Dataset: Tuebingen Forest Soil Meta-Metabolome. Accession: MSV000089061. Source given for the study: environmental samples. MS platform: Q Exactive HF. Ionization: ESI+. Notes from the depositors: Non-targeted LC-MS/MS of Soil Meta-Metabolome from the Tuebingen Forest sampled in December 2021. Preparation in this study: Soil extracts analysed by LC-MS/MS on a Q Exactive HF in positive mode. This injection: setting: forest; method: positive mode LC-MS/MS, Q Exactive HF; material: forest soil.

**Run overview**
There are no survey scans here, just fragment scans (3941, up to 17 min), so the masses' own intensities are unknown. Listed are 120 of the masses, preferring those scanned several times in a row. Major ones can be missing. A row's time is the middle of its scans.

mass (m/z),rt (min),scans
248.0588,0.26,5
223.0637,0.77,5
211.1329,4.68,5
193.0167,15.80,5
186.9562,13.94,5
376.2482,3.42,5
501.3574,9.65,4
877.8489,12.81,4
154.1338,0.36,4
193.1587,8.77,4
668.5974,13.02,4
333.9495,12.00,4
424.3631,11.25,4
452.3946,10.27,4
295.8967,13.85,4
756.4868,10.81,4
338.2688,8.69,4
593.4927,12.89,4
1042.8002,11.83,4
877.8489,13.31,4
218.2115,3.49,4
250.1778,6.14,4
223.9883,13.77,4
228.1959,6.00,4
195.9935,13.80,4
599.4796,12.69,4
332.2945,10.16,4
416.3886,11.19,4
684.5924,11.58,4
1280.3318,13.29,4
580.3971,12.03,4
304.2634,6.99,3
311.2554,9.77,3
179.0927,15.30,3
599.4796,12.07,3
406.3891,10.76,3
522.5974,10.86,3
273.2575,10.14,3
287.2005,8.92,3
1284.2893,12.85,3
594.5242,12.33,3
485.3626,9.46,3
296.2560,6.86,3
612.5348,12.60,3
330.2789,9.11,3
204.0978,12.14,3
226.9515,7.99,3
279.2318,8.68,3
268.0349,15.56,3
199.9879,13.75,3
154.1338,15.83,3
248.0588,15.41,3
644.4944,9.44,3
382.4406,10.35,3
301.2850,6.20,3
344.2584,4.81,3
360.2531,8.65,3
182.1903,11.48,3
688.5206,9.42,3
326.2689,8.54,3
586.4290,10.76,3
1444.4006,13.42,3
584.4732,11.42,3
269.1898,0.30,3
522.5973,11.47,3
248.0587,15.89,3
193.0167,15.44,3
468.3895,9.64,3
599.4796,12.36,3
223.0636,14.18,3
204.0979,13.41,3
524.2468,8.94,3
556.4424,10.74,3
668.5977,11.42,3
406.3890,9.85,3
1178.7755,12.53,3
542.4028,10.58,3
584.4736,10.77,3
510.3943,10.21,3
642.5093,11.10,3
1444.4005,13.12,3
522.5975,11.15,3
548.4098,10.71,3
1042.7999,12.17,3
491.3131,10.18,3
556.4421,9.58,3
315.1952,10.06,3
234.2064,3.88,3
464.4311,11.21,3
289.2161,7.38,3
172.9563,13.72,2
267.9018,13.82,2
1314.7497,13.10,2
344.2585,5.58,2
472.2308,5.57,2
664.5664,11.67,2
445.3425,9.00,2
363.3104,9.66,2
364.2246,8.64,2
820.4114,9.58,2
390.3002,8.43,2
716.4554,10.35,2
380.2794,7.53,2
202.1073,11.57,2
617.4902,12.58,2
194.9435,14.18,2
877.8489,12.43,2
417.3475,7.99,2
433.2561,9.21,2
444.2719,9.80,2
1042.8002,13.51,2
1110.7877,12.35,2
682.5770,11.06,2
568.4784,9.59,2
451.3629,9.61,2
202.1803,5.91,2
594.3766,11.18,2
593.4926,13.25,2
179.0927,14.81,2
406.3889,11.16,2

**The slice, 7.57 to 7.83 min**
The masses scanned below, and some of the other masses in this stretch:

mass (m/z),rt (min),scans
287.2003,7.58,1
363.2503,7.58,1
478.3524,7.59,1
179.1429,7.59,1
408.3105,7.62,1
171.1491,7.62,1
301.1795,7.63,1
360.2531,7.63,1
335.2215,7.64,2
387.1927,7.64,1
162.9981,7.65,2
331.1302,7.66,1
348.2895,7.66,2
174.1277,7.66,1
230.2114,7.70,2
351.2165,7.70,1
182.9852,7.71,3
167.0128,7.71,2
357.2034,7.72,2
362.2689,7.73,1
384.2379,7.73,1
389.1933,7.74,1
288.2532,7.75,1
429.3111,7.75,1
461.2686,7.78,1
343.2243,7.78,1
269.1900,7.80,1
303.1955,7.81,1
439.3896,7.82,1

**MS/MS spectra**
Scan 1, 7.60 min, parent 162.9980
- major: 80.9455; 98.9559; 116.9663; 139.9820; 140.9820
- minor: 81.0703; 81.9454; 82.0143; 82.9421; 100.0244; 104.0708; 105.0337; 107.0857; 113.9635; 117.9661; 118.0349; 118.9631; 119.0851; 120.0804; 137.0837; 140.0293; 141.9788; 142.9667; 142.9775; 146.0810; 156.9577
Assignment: Likely inorganic or metal-containing ion.

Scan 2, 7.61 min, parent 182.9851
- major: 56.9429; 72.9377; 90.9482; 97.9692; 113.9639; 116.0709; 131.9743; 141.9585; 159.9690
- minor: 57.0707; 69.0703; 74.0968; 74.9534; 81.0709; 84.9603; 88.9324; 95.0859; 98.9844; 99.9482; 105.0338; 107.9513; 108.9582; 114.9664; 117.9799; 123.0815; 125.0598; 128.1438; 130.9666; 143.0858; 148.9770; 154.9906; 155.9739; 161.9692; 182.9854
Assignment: Likely inorganic or metal-containing ion.

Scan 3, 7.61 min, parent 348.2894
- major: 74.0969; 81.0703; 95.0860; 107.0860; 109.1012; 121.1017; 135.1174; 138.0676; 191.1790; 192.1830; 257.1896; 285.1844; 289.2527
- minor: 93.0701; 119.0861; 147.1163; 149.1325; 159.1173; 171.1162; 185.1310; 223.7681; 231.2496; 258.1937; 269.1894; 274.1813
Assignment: Tentative composition C22H38NO2+. This scan alone may not settle the call.
Assigned peaks: 289.2527 C20H33O+ loss of C2H5NO; 191.1790 C14H23+; 171.1162 C13H15+; 159.1173 C12H15+; 149.1325 C11H17+; 147.1163 C11H15+; 138.0676 C8H10O2+•; 135.1174 C10H15+; 121.1017 C9H13+; 119.0861 C9H11+; 109.1012 C8H13+; 107.0860 C8H11+; 95.0860 C7H11+; 93.0701 C7H9+; 81.0703 C6H9+; 74.0969 C4H12N+

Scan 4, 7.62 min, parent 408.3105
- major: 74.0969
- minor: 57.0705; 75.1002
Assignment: Ion formula C24H42NO4+; adduct and structure open.
Assigned peaks: 74.0969 C4H12N+; 57.0705 C4H9+

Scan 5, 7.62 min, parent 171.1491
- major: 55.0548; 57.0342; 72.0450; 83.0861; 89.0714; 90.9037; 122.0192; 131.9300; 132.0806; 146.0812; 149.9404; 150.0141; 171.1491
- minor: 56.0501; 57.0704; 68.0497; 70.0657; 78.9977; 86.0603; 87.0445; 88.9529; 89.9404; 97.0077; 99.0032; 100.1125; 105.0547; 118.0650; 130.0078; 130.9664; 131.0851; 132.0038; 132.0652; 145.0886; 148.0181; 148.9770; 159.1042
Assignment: Likely formula C9H18N2O ([M+H]+, ion C9H19N2O+).
Assigned peaks: 171.1491 precursor; 100.1125 C6H14N+ loss of C3H5NO; 89.0714 C3H9N2O+ loss of C6H10; 86.0603 C4H8NO+ loss of C5H11N; 83.0861 C6H11+ loss of C3H8N2O; 72.0450 C3H6NO+ loss of C6H13N; 57.0342 C3H5O+; 55.0548 C4H7+

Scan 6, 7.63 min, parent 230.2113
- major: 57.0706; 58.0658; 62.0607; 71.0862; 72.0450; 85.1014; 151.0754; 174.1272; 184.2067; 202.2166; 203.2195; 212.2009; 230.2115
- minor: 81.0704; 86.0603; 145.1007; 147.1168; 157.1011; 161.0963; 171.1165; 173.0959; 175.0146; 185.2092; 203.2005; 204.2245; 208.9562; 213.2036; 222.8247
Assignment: Likely formula C13H27NO2 ([M+H]+, ion C13H28NO2+).
Assigned peaks: 230.2115 precursor; 212.2009 C13H26NO+ loss of H2O; 202.2166 C12H28NO+ loss of CO; 184.2067 C12H26N+ loss of CH2O2; 86.0603 C4H8NO+; 85.1014 C6H13+; 72.0450 C3H6NO+; 71.0862 C5H11+; 62.0607 C2H8NO+; 58.0658 C3H8N+; 57.0706 C4H9+
Possible structures for C13H27NO2 [M+H]+ (probability): CCCCCCCCCCN(C=O)CCO (in silico): 15%; not listed: 85%

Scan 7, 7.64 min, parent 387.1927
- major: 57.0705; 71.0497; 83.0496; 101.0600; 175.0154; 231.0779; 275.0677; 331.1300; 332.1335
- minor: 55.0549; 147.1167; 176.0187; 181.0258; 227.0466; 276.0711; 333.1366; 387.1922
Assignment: Tentative composition C21H27N2O5+.
Assigned peaks: 387.1922 precursor; 331.1300 C17H19N2O5+ loss of C4H8; 101.0600 C5H9O2+; 83.0496 C5H7O+; 71.0497 C4H7O+; 57.0705 C4H9+

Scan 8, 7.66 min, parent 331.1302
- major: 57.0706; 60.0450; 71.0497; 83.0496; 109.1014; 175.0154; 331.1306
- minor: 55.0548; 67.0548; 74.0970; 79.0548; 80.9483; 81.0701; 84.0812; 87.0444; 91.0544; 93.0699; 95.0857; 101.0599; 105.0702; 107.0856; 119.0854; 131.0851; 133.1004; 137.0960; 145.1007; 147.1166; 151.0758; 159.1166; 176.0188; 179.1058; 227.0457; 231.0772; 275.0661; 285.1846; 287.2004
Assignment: Tentative composition C12H24N2NaO5S+. This spectrum alone may not be enough to confirm it.
Assigned peaks: 331.1306 precursor; 231.0772 C7H16N2NaO3S+; 227.0457 C7H12N2NaO3S+; 151.0758 C9H11O2+; 137.0960 C9H13O+; 133.1004 C10H13+; 119.0854 C9H11+; 109.1014 C8H13+; 107.0856 C8H11+; 105.0702 C8H9+; 101.0599 C5H9O2+; 93.0699 C7H9+; 87.0444 C4H7O2+; 83.0496 C5H7O+; 81.0701 C6H9+; 74.0970 C4H12N+; 71.0497 C4H7O+; 67.0548 C5H7+; 60.0450 C2H6NO+; 57.0706 C4H9+; 55.0548 C4H7+

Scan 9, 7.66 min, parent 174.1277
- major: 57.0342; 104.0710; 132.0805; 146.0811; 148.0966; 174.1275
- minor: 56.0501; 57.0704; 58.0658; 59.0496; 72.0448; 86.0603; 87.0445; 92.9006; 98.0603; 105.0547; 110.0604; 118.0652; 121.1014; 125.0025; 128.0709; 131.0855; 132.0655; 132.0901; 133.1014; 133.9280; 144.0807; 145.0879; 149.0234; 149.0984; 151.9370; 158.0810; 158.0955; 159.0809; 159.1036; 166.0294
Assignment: Tentative composition C12H16N+.

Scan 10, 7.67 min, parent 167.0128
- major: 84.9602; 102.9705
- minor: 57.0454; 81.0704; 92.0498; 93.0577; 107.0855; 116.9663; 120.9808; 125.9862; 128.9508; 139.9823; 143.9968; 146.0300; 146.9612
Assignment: Likely inorganic or metal-containing ion.

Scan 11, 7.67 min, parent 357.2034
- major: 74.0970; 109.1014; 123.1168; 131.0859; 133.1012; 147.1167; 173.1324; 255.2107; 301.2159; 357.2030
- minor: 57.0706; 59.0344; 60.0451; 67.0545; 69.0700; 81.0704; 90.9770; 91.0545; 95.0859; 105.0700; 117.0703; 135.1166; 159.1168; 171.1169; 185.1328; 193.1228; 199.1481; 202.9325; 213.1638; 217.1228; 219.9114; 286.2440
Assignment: Likely formula C20H30O4 ([M+Na]+, ion C20H30NaO4+). This scan alone may not settle the call.
Assigned peaks: 357.2030 precursor; 255.2107 C19H27+; 217.1228 C14H17O2+; 213.1638 C16H21+; 199.1481 C15H19+; 193.1228 C12H17O2+; 185.1328 C14H17+; 173.1324 C13H17+; 159.1168 C12H15+; 147.1167 C11H15+; 133.1012 C10H13+; 131.0859 C10H11+; 123.1168 C9H15+; 109.1014 C8H13+; 95.0859 C7H11+

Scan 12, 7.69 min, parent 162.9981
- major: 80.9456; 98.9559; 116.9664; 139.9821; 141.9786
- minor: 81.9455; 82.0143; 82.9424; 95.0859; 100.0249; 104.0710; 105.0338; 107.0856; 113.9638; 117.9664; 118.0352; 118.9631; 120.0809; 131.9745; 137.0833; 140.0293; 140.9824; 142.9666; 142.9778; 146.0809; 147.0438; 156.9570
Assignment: Likely inorganic or metal-containing ion.

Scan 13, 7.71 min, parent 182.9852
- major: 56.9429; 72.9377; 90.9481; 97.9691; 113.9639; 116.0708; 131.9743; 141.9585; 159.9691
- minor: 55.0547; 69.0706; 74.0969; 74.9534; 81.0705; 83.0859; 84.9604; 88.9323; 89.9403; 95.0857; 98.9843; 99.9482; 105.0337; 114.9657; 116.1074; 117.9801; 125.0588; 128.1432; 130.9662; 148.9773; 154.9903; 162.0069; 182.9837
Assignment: Likely inorganic or metal-containing ion.

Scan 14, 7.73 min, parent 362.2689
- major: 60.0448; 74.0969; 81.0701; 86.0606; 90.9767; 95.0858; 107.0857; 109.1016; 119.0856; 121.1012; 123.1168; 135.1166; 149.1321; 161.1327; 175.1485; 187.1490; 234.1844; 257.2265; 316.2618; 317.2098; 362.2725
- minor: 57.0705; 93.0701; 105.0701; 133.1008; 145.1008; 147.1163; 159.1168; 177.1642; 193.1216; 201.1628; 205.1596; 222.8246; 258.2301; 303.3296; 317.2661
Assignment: Likely formula C22H35NO3 ([M+H]+, ion C22H36NO3+).
Assigned peaks: 362.2725 precursor; 257.2265 C19H29+; 205.1596 C14H21O+; 193.1216 C12H17O2+; 187.1490 C14H19+; 177.1642 C13H21+; 175.1485 C13H19+; 161.1327 C12H17+; 159.1168 C12H15+; 149.1321 C11H17+; 147.1163 C11H15+; 145.1008 C11H13+; 135.1166 C10H15+; 133.1008 C10H13+; 123.1168 C9H15+; 121.1012 C9H13+; 119.0856 C9H11+; 109.1016 C8H13+; 107.0857 C8H11+; 105.0701 C8H9+; 95.0858 C7H11+; 93.0701 C7H9+; 86.0606 C4H8NO+; 81.0701 C6H9+; 74.0969 C4H12N+; 60.0448 C2H6NO+; 57.0705 C4H9+
Possible structures for C22H35NO3 [M+H]+ (probability): C=C1CCC2C(C)(C(=O)O)CCCC2(C)C1CCC(C)=CCNC(C)=O (in silico): 7%; CC(C(=O)O)C1CCC2C3CCC4N(C)C(=O)CCC4(C)C3CCC12C: 5%; not listed: 88%

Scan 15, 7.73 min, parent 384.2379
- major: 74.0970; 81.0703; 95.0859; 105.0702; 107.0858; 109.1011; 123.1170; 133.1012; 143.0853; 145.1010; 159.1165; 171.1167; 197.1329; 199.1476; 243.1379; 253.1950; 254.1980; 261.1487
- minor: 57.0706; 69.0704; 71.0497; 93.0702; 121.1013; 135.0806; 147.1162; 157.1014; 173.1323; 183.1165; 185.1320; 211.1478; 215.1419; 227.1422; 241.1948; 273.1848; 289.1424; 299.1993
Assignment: Tentative composition C20H34NO6+.
Assigned peaks: 273.1848 C18H25O2+; 253.1950 C19H25+; 241.1948 C18H25+; 211.1478 C16H19+; 199.1476 C15H19+; 197.1329 C15H17+; 185.1320 C14H17+; 183.1165 C14H15+; 173.1323 C13H17+; 171.1167 C13H15+; 159.1165 C12H15+; 157.1014 C12H13+; 147.1162 C11H15+; 145.1010 C11H13+; 143.0853 C11H11+; 135.0806 C9H11O+; 133.1012 C10H13+; 123.1170 C9H15+; 121.1013 C9H13+; 109.1011 C8H13+; 107.0858 C8H11+; 105.0702 C8H9+; 95.0859 C7H11+; 93.0702 C7H9+; 81.0703 C6H9+; 71.0497 C4H7O+; 69.0704 C5H9+; 57.0706 C4H9+

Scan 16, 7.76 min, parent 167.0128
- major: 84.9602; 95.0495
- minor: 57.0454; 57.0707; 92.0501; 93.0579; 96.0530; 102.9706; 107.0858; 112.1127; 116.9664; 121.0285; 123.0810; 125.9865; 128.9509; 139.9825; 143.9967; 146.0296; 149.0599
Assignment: Likely inorganic or metal-containing ion.

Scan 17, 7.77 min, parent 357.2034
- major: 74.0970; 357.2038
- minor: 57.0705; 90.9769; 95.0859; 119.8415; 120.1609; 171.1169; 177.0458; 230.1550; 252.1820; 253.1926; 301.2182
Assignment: Ion formula C20H30NaO4+; adduct and structure open. This scan alone may not settle the call.

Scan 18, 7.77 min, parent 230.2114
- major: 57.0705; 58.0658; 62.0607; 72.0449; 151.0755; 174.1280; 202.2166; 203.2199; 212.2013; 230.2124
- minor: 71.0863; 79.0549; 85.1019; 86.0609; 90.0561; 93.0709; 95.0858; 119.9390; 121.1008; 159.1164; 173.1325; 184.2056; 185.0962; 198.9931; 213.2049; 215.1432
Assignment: Likely formula C13H27NO2 ([M+H]+, ion C13H28NO2+).
Assigned peaks: 230.2124 precursor; 212.2013 C13H26NO+ loss of H2O; 202.2166 C12H28NO+ loss of CO; 184.2056 C12H26N+ loss of CH2O2; 121.1008 C9H13+; 95.0858 C7H11+; 85.1019 C6H13+; 79.0549 C6H7+; 72.0449 C3H6NO+; 71.0863 C5H11+; 62.0607 C2H8NO+; 58.0658 C3H8N+; 57.0705 C4H9+
Possible structures for C13H27NO2 [M+H]+ (probability): CCCCCCCCCCN(C=O)CCO (in silico): 15%; not listed: 85%

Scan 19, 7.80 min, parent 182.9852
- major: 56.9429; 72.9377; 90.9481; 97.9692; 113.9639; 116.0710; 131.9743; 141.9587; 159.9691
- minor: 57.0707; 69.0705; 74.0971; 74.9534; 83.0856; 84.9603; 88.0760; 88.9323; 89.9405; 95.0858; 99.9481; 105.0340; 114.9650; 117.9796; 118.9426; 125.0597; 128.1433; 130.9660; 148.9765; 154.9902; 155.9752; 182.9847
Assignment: Likely inorganic or metal-containing ion.

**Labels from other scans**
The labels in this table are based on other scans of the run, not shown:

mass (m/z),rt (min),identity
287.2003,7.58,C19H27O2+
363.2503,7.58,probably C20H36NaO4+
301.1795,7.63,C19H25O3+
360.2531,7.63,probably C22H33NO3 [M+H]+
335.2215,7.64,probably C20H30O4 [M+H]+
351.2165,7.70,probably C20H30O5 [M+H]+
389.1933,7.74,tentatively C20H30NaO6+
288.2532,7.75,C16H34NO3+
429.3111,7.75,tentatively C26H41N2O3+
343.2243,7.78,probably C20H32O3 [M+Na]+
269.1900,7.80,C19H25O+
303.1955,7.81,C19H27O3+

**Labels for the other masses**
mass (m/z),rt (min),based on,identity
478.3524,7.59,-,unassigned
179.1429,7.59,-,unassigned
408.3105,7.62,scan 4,C24H42NO4+
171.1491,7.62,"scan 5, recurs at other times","probably C9H18N2O [M+H]+ (perhaps background, or a peak's tail)"
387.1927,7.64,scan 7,tentatively C21H27N2O5+
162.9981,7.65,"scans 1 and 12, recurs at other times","probably an inorganic or metal-containing ion (perhaps background, or a peak's tail)"
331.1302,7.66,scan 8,tentatively C12H24N2NaO5S+
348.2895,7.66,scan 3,tentatively C22H38NO2+
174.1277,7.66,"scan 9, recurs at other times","tentatively C12H16N+ (perhaps background, or a peak's tail)"
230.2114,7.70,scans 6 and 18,probably C13H27NO2 [M+H]+
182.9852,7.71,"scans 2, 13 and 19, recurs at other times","probably an inorganic or metal-containing ion (perhaps background, or a peak's tail)"
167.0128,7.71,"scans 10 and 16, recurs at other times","probably an inorganic or metal-containing ion (perhaps background, or a peak's tail)"
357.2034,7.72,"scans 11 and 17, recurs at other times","probably C20H30O4 [M+Na]+ (perhaps background, or a peak's tail)"
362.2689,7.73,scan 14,probably C22H35NO3 [M+H]+
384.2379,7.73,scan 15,tentatively C20H34NO6+
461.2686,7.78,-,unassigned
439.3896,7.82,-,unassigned